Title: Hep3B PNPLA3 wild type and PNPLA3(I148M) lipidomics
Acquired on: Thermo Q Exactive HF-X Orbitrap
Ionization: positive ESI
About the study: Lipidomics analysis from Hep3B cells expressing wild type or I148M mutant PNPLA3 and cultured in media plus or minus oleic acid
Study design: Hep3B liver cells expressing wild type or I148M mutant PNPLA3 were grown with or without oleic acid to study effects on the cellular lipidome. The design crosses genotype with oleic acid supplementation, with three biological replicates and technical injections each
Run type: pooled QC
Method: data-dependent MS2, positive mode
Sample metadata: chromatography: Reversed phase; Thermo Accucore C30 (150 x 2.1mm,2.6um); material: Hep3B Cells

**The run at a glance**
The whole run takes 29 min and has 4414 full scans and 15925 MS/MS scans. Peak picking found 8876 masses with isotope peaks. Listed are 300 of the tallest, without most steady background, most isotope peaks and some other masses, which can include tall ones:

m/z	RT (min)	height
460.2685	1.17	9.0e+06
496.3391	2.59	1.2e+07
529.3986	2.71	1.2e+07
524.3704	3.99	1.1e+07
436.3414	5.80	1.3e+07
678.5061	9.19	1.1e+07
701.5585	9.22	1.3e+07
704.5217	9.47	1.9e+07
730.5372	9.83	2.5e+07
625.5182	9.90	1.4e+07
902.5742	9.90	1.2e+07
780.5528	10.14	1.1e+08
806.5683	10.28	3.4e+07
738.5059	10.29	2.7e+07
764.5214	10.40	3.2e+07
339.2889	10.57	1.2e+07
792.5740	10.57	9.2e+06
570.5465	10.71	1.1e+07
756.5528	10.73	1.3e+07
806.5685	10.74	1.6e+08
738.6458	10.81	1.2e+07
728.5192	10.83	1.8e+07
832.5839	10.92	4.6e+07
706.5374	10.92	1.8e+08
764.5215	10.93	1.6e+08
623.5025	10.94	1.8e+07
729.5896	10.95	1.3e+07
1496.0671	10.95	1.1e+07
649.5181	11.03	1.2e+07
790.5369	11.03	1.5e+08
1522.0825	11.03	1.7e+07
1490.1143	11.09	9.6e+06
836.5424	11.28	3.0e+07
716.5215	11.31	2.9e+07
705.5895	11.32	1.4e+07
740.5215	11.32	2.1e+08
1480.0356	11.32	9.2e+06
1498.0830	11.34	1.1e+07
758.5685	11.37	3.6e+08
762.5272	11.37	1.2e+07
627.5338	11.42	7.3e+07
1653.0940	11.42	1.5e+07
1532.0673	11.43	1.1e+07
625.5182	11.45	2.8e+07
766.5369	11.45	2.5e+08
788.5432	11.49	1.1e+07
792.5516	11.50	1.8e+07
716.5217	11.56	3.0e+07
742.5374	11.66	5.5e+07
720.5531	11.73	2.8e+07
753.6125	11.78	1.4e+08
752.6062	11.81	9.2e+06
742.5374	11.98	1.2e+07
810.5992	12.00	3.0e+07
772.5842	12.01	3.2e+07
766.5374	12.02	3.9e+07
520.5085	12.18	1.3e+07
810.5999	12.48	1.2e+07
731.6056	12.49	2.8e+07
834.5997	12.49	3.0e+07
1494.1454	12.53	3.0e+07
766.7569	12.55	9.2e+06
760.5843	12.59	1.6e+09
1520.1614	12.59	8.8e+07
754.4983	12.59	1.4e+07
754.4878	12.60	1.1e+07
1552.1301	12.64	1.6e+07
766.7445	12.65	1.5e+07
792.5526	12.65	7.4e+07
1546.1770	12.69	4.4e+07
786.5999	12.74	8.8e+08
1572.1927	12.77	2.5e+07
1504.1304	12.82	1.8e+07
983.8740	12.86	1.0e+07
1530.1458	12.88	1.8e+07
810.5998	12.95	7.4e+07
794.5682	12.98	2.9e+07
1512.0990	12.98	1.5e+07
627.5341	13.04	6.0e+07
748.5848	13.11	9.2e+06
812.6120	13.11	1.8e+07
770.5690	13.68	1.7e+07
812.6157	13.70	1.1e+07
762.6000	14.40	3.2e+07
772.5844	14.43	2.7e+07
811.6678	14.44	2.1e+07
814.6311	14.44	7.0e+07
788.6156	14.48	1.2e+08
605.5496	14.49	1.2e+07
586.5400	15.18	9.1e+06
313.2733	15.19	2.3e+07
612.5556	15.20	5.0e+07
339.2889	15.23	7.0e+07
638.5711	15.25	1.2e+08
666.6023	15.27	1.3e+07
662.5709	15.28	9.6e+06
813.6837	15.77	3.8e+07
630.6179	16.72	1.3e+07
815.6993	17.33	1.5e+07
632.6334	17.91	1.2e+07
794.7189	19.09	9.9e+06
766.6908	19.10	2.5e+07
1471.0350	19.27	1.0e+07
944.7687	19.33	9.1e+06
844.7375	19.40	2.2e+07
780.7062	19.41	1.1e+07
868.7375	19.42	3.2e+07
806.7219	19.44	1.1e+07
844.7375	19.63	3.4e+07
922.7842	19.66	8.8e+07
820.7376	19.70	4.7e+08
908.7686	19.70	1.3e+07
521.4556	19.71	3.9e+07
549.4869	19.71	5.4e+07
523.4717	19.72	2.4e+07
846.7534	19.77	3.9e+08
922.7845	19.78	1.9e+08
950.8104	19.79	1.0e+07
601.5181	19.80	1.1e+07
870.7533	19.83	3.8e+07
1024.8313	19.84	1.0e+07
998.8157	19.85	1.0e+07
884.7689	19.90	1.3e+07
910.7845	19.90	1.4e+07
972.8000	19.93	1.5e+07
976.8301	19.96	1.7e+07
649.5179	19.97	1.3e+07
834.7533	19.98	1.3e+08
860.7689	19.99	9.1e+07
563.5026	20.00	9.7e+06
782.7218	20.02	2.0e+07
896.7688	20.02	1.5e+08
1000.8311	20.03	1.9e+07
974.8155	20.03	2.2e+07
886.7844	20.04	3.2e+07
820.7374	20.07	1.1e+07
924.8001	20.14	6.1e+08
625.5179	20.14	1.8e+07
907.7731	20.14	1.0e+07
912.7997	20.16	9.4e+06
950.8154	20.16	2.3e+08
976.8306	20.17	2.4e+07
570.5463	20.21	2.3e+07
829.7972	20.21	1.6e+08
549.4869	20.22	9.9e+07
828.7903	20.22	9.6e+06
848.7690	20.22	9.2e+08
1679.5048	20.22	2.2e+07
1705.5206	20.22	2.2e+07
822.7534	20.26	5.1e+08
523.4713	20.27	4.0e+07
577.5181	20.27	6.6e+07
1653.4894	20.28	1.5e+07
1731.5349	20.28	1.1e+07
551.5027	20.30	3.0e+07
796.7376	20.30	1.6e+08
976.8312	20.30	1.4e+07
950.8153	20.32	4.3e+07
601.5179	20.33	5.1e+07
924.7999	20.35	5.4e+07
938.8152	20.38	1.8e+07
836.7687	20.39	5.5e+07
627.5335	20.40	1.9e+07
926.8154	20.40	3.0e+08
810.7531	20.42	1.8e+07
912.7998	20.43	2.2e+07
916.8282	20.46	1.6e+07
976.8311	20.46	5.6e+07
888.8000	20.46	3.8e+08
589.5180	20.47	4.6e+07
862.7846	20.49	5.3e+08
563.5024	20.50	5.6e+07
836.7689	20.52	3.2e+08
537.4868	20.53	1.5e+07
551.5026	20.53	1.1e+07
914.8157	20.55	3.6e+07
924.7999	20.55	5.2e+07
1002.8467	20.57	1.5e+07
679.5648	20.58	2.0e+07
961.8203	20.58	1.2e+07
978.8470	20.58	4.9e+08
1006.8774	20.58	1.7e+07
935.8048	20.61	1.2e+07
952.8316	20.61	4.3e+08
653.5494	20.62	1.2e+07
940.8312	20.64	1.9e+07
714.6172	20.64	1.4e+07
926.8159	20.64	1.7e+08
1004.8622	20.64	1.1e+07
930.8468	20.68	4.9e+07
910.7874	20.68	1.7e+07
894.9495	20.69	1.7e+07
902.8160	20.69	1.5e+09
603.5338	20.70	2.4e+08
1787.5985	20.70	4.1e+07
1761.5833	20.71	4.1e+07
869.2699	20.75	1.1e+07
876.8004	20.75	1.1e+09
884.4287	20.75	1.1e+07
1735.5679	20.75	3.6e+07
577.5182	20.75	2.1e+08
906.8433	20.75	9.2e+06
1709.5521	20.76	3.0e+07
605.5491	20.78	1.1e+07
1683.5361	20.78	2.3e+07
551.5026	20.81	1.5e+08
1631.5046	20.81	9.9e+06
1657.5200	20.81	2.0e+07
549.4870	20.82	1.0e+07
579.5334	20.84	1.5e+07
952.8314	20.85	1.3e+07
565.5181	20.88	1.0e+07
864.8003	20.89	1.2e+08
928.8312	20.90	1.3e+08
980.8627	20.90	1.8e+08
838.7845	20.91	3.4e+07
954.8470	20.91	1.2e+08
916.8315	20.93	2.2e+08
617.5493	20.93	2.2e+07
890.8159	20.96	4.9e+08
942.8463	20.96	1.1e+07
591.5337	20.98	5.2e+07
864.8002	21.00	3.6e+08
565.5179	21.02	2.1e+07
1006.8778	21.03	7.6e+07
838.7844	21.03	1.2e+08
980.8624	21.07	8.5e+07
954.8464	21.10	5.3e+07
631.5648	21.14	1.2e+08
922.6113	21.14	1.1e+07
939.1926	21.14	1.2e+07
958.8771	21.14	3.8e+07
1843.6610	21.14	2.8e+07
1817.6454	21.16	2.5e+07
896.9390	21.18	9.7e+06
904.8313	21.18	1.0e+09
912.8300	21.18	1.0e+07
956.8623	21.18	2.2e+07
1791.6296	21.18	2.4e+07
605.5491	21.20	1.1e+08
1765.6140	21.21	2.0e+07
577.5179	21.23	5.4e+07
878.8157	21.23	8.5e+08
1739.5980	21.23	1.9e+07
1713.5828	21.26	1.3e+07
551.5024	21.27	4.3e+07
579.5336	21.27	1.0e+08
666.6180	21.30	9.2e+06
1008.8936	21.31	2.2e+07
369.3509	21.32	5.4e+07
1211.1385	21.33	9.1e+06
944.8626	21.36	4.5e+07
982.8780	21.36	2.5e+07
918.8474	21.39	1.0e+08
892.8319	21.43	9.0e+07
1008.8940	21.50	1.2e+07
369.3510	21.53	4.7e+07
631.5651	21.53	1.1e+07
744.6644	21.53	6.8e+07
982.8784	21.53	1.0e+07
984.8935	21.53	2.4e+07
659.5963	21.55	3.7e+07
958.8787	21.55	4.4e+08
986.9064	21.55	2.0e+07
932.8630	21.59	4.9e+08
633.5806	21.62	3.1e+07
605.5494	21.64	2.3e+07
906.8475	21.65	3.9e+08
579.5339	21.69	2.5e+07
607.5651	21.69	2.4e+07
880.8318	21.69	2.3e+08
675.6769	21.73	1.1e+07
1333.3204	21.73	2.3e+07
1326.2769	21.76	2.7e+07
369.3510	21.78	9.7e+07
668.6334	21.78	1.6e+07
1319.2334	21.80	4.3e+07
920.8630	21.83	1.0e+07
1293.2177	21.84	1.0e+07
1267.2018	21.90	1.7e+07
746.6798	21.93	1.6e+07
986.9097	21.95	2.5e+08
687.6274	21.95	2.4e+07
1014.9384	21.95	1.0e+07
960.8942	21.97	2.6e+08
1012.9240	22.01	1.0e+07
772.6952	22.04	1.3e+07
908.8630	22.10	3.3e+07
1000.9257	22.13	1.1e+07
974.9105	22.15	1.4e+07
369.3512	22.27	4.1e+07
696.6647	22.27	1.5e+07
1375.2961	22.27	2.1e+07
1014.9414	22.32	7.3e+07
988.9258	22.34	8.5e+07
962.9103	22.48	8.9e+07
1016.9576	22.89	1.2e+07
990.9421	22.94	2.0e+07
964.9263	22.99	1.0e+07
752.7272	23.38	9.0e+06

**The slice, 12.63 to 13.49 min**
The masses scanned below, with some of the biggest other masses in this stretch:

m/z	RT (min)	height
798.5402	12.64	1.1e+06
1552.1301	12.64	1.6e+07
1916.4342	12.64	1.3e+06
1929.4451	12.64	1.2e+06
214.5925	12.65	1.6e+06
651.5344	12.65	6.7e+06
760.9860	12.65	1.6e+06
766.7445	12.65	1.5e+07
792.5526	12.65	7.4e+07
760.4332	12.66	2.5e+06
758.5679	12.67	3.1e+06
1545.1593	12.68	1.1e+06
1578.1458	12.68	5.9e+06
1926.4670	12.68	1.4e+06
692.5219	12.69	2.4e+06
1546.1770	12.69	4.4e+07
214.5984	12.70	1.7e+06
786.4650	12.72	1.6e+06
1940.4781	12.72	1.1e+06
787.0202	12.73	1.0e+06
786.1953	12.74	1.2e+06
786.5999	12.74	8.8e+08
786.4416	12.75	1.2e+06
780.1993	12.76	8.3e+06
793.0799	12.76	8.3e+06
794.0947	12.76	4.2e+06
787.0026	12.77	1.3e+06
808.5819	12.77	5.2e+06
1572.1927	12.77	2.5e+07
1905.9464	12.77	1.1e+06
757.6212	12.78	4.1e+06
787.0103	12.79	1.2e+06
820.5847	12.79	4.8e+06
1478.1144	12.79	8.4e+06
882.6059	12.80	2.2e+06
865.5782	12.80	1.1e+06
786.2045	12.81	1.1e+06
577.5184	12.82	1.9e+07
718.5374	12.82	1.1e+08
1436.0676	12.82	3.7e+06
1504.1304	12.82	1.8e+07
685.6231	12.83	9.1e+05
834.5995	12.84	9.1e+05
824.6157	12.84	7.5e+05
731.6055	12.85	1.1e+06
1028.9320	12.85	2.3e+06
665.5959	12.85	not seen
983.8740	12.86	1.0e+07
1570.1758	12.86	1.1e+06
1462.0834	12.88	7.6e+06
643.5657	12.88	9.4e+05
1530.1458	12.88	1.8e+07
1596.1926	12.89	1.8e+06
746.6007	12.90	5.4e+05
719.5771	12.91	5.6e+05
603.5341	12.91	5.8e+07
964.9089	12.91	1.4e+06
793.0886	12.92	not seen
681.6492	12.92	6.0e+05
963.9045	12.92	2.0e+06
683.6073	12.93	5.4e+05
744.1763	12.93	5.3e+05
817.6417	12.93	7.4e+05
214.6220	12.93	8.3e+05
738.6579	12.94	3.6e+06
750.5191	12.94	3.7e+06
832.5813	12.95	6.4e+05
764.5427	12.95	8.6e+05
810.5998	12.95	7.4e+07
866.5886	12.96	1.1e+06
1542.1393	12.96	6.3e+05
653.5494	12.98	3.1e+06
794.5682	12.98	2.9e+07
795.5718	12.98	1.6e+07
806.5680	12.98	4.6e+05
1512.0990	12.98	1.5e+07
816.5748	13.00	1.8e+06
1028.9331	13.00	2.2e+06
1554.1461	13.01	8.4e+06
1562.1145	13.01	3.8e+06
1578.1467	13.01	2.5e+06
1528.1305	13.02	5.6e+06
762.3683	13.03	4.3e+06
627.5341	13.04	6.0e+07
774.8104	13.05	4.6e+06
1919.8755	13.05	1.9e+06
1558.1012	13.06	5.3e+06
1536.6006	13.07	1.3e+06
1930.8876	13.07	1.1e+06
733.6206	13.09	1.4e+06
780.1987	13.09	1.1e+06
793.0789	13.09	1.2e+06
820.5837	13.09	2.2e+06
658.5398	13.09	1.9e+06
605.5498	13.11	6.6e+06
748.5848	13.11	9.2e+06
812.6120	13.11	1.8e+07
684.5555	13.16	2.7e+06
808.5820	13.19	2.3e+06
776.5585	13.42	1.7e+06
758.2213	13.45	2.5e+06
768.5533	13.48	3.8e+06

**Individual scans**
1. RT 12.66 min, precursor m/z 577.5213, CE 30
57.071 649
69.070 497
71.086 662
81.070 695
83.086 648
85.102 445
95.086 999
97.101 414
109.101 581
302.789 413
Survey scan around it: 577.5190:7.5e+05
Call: Unknown.

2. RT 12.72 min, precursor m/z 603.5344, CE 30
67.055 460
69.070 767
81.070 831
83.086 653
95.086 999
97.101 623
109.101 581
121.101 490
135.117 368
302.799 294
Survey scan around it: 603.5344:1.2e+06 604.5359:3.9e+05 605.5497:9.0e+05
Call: C39H71O4+; most likely C39H72O5 as [M+H-H2O]+. No structure assigned. (p = 0.94).
Annotated peaks: 135.117: C10H15+ | 121.101: C9H13+ | 109.101: C8H13+ | 97.101: C7H13+ | 95.086: C7H11+ | 83.086: C6H11+ | 81.070: C6H9+ | 69.070: C5H9+ | 67.055: C5H7+

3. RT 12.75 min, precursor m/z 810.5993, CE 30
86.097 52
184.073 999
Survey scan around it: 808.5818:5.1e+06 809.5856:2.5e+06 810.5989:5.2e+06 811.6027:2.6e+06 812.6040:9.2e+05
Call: C46H85NO8P+; most likely C46H84NO8P as [M+H]+. No structure assigned. (p = 0.92). Class: Glycerophospholipids.
Annotated peaks: 184.073: C5H15NO4P+ | 86.097: C5H12N+

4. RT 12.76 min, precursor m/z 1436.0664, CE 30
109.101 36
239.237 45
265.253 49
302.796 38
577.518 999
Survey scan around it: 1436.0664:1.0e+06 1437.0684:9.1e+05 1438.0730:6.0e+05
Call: Composition C78H153N2O16P2+; not identified further. Another ion of the same compound would help confirm this. Some main peaks are unassigned, so the spectrum may be mixed.

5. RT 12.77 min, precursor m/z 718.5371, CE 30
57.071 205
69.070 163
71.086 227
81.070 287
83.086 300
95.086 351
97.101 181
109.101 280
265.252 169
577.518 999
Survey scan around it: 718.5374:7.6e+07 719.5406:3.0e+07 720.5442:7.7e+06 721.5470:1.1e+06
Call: PE 34:1, C39H76NO8P, [M+H]+; phosphatidylethanolamine by its class-specific fragments. Sum composition; the individual chains are not resolved.
Annotated peaks: 109.101: C8H13+ | 97.101: C7H13+ | 95.086: C7H11+ | 83.086: C6H11+ | 81.070: C6H9+ | 71.086: C5H11+ | 69.070: C5H9+ | 57.071: C4H9+

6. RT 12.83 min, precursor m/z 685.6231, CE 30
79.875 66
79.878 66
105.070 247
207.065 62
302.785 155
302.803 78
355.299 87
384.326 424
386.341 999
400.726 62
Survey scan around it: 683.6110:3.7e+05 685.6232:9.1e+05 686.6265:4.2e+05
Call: No confident match or formula.

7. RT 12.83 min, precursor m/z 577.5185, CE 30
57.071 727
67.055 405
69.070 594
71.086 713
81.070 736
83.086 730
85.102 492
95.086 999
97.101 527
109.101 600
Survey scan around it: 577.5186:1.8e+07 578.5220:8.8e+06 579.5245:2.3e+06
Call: Composition C37H69O4+; not identified further. (p = 1.00). Class: Glycerolipids.
Annotated peaks: 109.101: C8H13+ | 97.101: C7H13+ | 95.086: C7H11+ | 85.102: C6H13+ | 83.086: C6H11+ | 81.070: C6H9+ | 71.086: C5H11+ | 69.070: C5H9+ | 67.055: C5H7+ | 57.071: C4H9+

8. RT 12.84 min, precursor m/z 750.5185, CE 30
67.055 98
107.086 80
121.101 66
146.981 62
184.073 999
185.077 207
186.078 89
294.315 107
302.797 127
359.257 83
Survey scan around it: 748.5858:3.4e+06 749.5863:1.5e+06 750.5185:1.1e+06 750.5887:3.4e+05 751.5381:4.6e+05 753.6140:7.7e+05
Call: No annotation.

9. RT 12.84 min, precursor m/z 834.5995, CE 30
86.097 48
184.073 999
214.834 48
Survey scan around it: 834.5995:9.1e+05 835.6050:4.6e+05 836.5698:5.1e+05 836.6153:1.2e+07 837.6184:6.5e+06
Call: phosphatidylcholine; PC 40:6; C48H84NO8P; [M+H]+. Sum composition; the individual chains are not resolved.
Annotated peaks: 184.073: C5H15NO4P+ | 86.097: C5H12N+

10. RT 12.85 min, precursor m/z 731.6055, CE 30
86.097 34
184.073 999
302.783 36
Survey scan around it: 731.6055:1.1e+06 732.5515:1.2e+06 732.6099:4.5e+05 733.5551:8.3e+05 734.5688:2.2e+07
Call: sphingomyelin; SM 36:1;O2; C41H83N2O6P; [M+H]+. Only the total of carbons and double bonds is known.
Annotated peaks: 184.073: C5H15NO4P+

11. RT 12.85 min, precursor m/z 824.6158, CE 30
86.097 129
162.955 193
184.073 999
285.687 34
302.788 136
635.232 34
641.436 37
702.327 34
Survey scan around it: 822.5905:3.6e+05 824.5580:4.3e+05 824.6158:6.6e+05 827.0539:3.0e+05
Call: Level 4: C47H87NO8P+.
Annotated peaks: 184.073: C5H15NO4P+ | 86.097: C5H12N+

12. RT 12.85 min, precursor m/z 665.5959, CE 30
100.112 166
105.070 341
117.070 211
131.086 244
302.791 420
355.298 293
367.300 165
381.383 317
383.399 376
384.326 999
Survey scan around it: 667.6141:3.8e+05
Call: Unknown.

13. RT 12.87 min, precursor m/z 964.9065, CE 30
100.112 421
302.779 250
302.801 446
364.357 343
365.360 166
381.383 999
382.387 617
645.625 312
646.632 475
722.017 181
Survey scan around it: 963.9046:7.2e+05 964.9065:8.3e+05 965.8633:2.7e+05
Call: Unassigned.

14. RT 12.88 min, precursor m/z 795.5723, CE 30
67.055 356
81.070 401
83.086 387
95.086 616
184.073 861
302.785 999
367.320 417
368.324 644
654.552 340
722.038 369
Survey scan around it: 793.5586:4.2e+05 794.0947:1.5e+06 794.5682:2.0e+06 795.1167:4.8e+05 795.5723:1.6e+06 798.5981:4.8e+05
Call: No annotation.

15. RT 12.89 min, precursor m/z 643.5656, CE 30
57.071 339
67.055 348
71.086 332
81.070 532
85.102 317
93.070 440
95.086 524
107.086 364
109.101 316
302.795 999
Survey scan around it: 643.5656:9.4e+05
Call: Not annotated.

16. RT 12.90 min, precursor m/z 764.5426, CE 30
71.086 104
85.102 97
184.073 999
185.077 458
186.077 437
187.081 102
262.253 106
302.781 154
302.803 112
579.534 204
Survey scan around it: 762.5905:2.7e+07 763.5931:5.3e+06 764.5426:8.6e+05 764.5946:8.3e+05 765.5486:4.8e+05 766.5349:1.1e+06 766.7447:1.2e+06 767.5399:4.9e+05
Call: Likely the lipid PS 34:0 (C40H78NO10P, [M+H]+). (p = 0.79).
Annotated peaks: 262.253: C18H32N+ | 186.077: C8H12NO4+ | 184.073: C5H15NO4P+ | 85.102: C6H13+ | 71.086: C5H11+

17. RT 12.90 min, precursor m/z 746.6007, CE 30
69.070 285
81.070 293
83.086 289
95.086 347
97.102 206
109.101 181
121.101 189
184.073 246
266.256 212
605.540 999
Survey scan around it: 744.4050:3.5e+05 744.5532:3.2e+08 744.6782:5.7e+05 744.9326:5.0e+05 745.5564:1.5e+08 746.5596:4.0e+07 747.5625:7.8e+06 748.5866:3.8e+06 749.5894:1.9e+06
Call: No confident match or formula. The spectrum may be mixed.

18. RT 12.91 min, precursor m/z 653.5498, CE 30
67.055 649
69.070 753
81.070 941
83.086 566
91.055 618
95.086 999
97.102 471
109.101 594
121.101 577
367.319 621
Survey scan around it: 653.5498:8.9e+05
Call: C43H73O4+; most likely C43H74O5 as [M+H-H2O]+. No structure assigned. (p = 0.85). Class: Glycerolipids.
Annotated peaks: 121.101: C9H13+ | 109.101: C8H13+ | 97.102: C7H13+ | 95.086: C7H11+ | 91.055: C7H7+ | 83.086: C6H11+ | 81.070: C6H9+ | 69.070: C5H9+ | 67.055: C5H7+

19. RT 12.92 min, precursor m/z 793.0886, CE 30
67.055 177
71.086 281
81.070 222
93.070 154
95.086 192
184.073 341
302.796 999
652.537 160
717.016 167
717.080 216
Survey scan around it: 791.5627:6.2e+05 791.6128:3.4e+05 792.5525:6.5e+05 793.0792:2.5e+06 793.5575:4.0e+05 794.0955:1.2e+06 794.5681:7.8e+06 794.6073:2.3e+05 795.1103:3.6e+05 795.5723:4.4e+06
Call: No annotation.

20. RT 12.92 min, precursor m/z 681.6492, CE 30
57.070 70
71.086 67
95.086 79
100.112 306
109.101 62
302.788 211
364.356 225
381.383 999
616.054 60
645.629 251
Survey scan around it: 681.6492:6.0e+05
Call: Composition C42H85N2O4+; not identified further.

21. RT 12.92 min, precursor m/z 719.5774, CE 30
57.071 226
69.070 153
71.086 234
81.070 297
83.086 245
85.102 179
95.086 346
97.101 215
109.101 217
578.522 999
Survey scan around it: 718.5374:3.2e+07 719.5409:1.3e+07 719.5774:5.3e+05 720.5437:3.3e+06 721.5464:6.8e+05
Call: No confident match or formula. The spectrum may be mixed.

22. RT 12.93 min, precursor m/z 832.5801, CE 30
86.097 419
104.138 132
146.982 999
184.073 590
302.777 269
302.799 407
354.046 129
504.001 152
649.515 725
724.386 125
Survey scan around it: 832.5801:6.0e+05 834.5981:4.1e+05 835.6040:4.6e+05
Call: Appears at about the same time as scan 3, and together they fit one molecule, C46H84NO8P, as [M+H]+ there and [M+Na]+ here. So this ion is probably C46H84NNaO8P+.

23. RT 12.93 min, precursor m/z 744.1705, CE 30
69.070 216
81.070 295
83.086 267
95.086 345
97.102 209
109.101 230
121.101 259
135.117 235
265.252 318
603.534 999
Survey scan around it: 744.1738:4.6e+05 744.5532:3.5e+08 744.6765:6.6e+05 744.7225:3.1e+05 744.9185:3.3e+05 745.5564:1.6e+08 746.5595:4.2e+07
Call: No annotation. The spectrum may be mixed.

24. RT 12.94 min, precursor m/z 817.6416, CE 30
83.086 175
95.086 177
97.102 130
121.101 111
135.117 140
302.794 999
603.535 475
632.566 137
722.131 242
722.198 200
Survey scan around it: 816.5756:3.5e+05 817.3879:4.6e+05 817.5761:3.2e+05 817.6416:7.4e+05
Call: No annotation. The spectrum may be mixed.

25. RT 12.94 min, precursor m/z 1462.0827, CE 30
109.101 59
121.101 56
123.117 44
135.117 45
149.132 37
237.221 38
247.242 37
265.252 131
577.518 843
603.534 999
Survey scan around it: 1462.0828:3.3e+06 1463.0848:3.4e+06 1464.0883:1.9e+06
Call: Unknown.

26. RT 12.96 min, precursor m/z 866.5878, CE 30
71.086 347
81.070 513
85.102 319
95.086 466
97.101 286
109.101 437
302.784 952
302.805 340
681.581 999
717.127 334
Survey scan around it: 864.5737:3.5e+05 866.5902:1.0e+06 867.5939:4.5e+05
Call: Level 3: PS 42:5 | C48H84NO10P | [M+H]+.
Annotated peaks: 109.101: C8H13+ | 97.101: C7H13+ | 95.086: C7H11+ | 85.102: C6H13+ | 81.070: C6H9+ | 71.086: C5H11+

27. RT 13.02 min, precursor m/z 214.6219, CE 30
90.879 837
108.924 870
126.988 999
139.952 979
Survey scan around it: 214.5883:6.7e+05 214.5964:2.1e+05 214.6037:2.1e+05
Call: Reads as inorganic or metal-containing ion. (p = 0.65)

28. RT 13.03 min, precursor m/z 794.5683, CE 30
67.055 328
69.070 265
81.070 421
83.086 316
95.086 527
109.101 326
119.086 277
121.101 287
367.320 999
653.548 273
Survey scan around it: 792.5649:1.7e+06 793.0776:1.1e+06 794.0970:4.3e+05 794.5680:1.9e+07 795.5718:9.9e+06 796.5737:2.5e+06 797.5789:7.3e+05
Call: Composition C45H81NO8P+; not identified further. (p = 1.00).
Annotated peaks: 121.101: C9H13+ | 119.086: C9H11+ | 109.101: C8H13+ | 95.086: C7H11+ | 83.086: C6H11+ | 81.070: C6H9+ | 69.070: C5H9+ | 67.055: C5H7+

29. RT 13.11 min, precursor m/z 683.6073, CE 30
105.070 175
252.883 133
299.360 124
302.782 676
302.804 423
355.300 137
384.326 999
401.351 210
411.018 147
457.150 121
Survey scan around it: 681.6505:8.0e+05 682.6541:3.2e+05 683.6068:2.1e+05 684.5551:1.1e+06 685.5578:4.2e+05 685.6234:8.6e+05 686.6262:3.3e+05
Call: No annotation.

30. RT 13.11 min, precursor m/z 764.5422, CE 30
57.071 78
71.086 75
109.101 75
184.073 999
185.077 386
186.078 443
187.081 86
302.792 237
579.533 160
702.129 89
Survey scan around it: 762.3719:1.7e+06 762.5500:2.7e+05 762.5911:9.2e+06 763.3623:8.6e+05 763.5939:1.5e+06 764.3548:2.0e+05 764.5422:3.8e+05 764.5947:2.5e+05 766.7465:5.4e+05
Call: No annotation. The spectrum may be mixed.

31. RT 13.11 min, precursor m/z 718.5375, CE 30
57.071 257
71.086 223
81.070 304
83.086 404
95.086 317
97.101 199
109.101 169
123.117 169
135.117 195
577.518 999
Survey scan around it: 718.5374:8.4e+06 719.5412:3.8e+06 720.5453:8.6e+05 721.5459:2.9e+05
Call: Composition C39H77NO8P+; not identified further. (p = 1.00). Class: Glycerophospholipids.
Annotated peaks: 135.117: C10H15+ | 123.117: C9H15+ | 109.101: C8H13+ | 97.101: C7H13+ | 95.086: C7H11+ | 83.086: C6H11+ | 81.070: C6H9+ | 71.086: C5H11+ | 57.071: C4H9+

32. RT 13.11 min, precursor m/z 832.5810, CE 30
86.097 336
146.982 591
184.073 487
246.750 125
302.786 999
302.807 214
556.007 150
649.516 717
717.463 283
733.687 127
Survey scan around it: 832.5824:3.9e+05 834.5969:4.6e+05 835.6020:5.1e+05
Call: This mass peaks at the same time as that of scan 3, and together they fit one molecule, C46H84NO8P, as [M+H]+ there and [M+Na]+ here. The ion is then C46H84NNaO8P+.

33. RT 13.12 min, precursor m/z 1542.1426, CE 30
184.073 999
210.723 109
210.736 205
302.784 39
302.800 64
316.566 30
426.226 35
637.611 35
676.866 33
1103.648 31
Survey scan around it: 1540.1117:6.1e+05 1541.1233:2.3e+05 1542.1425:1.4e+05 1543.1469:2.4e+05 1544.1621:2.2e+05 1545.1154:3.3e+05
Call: Likely the lipid PC 34:1 (C42H82NO8P, [2M+Na]+). Another ion of the same compound would help confirm this. (p = 0.86)

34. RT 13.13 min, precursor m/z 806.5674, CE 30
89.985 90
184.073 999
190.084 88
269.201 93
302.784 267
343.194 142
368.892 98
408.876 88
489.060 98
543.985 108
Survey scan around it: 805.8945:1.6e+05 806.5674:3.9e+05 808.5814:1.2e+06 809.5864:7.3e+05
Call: Likely the lipid PC 38:6 (C46H80NO8P, [M+H]+). (p = 0.74).
Annotated peaks: 343.194: C24H25NO+• | 184.073: C5H15NO4P+

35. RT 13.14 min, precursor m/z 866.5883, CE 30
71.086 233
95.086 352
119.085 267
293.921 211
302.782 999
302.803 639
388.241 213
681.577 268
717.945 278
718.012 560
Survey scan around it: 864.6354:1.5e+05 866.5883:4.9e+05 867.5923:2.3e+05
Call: No confident match or formula.

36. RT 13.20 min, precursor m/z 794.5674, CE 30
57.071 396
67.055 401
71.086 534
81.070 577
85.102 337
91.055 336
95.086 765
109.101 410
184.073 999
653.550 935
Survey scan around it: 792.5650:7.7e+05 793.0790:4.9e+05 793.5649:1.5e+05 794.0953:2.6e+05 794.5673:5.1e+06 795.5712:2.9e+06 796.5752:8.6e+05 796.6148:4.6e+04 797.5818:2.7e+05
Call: Composition C45H81NO8P+; not identified further. A better scan would help confirm this. (p = 0.98).
Annotated peaks: 184.073: C5H15NO4P+ | 109.101: C8H13+ | 95.086: C7H11+ | 91.055: C7H7+ | 85.102: C6H13+ | 81.070: C6H9+ | 71.086: C5H11+ | 67.055: C5H7+ | 57.071: C4H9+

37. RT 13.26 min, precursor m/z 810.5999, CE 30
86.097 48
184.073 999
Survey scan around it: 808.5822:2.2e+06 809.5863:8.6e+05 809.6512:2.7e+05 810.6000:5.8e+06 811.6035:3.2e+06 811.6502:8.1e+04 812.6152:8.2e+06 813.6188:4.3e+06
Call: PC 38:4, C46H84NO8P, [M+H]+; phosphatidylcholine by its class-specific fragments.
Annotated peaks: 184.073: C5H15NO4P+ | 86.097: C5H12N+

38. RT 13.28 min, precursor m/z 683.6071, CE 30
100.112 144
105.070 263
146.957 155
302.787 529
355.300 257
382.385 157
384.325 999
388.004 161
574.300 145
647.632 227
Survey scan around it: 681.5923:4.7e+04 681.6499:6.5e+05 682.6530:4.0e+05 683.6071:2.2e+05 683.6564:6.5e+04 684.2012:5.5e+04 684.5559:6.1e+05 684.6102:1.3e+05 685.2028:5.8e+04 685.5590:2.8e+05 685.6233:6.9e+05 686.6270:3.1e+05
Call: Mass differences fit HCl to 647.632.

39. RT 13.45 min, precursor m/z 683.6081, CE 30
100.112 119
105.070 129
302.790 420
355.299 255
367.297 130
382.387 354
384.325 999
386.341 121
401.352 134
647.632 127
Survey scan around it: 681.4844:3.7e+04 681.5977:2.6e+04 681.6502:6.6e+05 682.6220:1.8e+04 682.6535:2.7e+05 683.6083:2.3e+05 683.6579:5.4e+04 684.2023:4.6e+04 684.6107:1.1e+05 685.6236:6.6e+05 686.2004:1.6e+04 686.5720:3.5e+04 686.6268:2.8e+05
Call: No annotation.

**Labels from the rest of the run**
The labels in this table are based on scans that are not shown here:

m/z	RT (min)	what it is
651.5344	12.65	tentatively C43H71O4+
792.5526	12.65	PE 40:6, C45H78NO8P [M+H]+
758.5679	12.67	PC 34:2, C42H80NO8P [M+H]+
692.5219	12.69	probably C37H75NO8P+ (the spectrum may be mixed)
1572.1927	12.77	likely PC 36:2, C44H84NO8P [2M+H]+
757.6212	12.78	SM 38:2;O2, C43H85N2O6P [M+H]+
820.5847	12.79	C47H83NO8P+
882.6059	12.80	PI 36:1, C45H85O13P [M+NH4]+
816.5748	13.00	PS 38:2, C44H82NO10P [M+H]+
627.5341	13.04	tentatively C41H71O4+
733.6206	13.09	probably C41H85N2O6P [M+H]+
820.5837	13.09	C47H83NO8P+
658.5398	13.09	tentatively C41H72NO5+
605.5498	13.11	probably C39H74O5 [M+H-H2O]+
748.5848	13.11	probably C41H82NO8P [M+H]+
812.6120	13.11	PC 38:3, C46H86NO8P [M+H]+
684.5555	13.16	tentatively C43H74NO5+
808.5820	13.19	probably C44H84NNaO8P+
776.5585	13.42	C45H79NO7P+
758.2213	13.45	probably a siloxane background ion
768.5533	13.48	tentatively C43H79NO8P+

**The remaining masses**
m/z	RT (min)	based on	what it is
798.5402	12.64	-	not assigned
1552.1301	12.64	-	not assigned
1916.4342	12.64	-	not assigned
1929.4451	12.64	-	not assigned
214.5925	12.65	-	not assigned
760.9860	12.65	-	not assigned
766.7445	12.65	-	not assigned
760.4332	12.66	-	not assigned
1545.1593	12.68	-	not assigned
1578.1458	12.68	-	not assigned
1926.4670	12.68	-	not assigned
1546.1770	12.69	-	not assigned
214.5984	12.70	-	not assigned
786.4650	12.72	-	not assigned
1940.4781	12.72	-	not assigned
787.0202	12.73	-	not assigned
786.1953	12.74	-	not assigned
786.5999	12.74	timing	probably [M+H]+ of the molecule that gives 1572.1927 (likely PC 36:2)
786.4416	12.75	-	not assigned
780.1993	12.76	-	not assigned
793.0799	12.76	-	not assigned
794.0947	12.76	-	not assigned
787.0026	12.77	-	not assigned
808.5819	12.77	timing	probably [M+Na]+ of the molecule that gives 1572.1927 (likely PC 36:2)
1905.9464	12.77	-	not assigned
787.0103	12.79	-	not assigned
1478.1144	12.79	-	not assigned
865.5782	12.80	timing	probably [M+H]+ of the molecule that gives 882.6059 (PI 36:1)
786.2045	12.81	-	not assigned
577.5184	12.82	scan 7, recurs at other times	C37H69O4+ (perhaps background, or a peak's tail)
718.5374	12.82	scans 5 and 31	PE 34:1, C39H76NO8P [M+H]+
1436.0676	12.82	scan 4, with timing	probably [2M+H]+ of the molecule that gives 718.5374 (PE 34:1)
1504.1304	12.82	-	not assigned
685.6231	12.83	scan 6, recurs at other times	not assigned (perhaps background, or a peak's tail)
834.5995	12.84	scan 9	PC 40:6, C48H84NO8P [M+H]+
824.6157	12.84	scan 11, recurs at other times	C47H87NO8P+ (perhaps background, or a peak's tail)
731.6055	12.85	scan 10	SM 36:1;O2, C41H83N2O6P [M+H]+
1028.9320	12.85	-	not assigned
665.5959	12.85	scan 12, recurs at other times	not assigned (perhaps background, or a peak's tail)
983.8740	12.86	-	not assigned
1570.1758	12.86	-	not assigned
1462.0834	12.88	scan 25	not assigned
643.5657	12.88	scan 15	not assigned
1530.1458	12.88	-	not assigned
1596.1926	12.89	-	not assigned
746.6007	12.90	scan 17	not assigned
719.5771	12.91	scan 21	not assigned
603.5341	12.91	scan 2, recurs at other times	probably C39H72O5 [M+H-H2O]+ (perhaps background, or a peak's tail)
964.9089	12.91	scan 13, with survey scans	probably an isotope peak of 963.9045
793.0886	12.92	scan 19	not assigned
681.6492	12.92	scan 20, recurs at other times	probably C42H85N2O4+ (perhaps background, or a peak's tail)
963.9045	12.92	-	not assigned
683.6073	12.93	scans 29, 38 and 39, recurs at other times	not assigned (perhaps background, or a peak's tail)
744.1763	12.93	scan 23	not assigned
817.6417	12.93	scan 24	not assigned
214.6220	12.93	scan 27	probably an inorganic or metal-containing ion
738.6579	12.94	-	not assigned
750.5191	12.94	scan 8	not assigned
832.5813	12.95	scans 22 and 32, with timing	probably [M+Na]+ of the molecule that gives 810.5998 (PC 38:4)
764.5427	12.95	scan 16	likely PS 34:0, C40H78NO10P [M+H]+
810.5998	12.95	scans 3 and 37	PC 38:4, C46H84NO8P [M+H]+
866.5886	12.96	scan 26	PS 42:5, C48H84NO10P [M+H]+
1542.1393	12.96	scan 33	likely PC 34:1, C42H82NO8P [2M+Na]+
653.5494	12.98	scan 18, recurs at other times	probably C43H74O5 [M+H-H2O]+ (perhaps background, or a peak's tail)
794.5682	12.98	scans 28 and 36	C45H81NO8P+
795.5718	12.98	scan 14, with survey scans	probably an isotope peak of 794.5682
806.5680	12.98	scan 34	likely PC 38:6, C46H80NO8P [M+H]+
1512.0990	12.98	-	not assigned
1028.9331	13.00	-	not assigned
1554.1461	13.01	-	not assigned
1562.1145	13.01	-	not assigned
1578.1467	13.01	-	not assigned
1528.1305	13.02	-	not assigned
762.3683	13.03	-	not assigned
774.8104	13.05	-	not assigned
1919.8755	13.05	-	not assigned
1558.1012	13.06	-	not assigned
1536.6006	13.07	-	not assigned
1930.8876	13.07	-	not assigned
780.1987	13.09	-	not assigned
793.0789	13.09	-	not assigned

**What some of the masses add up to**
- At 12.77 min, 3 masses probably come from one molecule, likely PC 36:2 (C44H84NO8P): 1572.1927 [2M+H]+, 786.5999 [M+H]+ and 808.5819 [M+Na]+.
- At 12.80 min, 2 masses probably come from one molecule, PI 36:1 (C45H85O13P): 882.6059 [M+NH4]+ and 865.5782 [M+H]+.
- At 12.82 min, 2 masses probably come from one molecule, PE 34:1 (C39H76NO8P): 718.5374 [M+H]+ and 1436.0676 [2M+H]+.
- At 12.95 min, 2 masses probably come from one molecule, PC 38:4 (C46H84NO8P): 810.5998 [M+H]+ and 832.5813 [M+Na]+.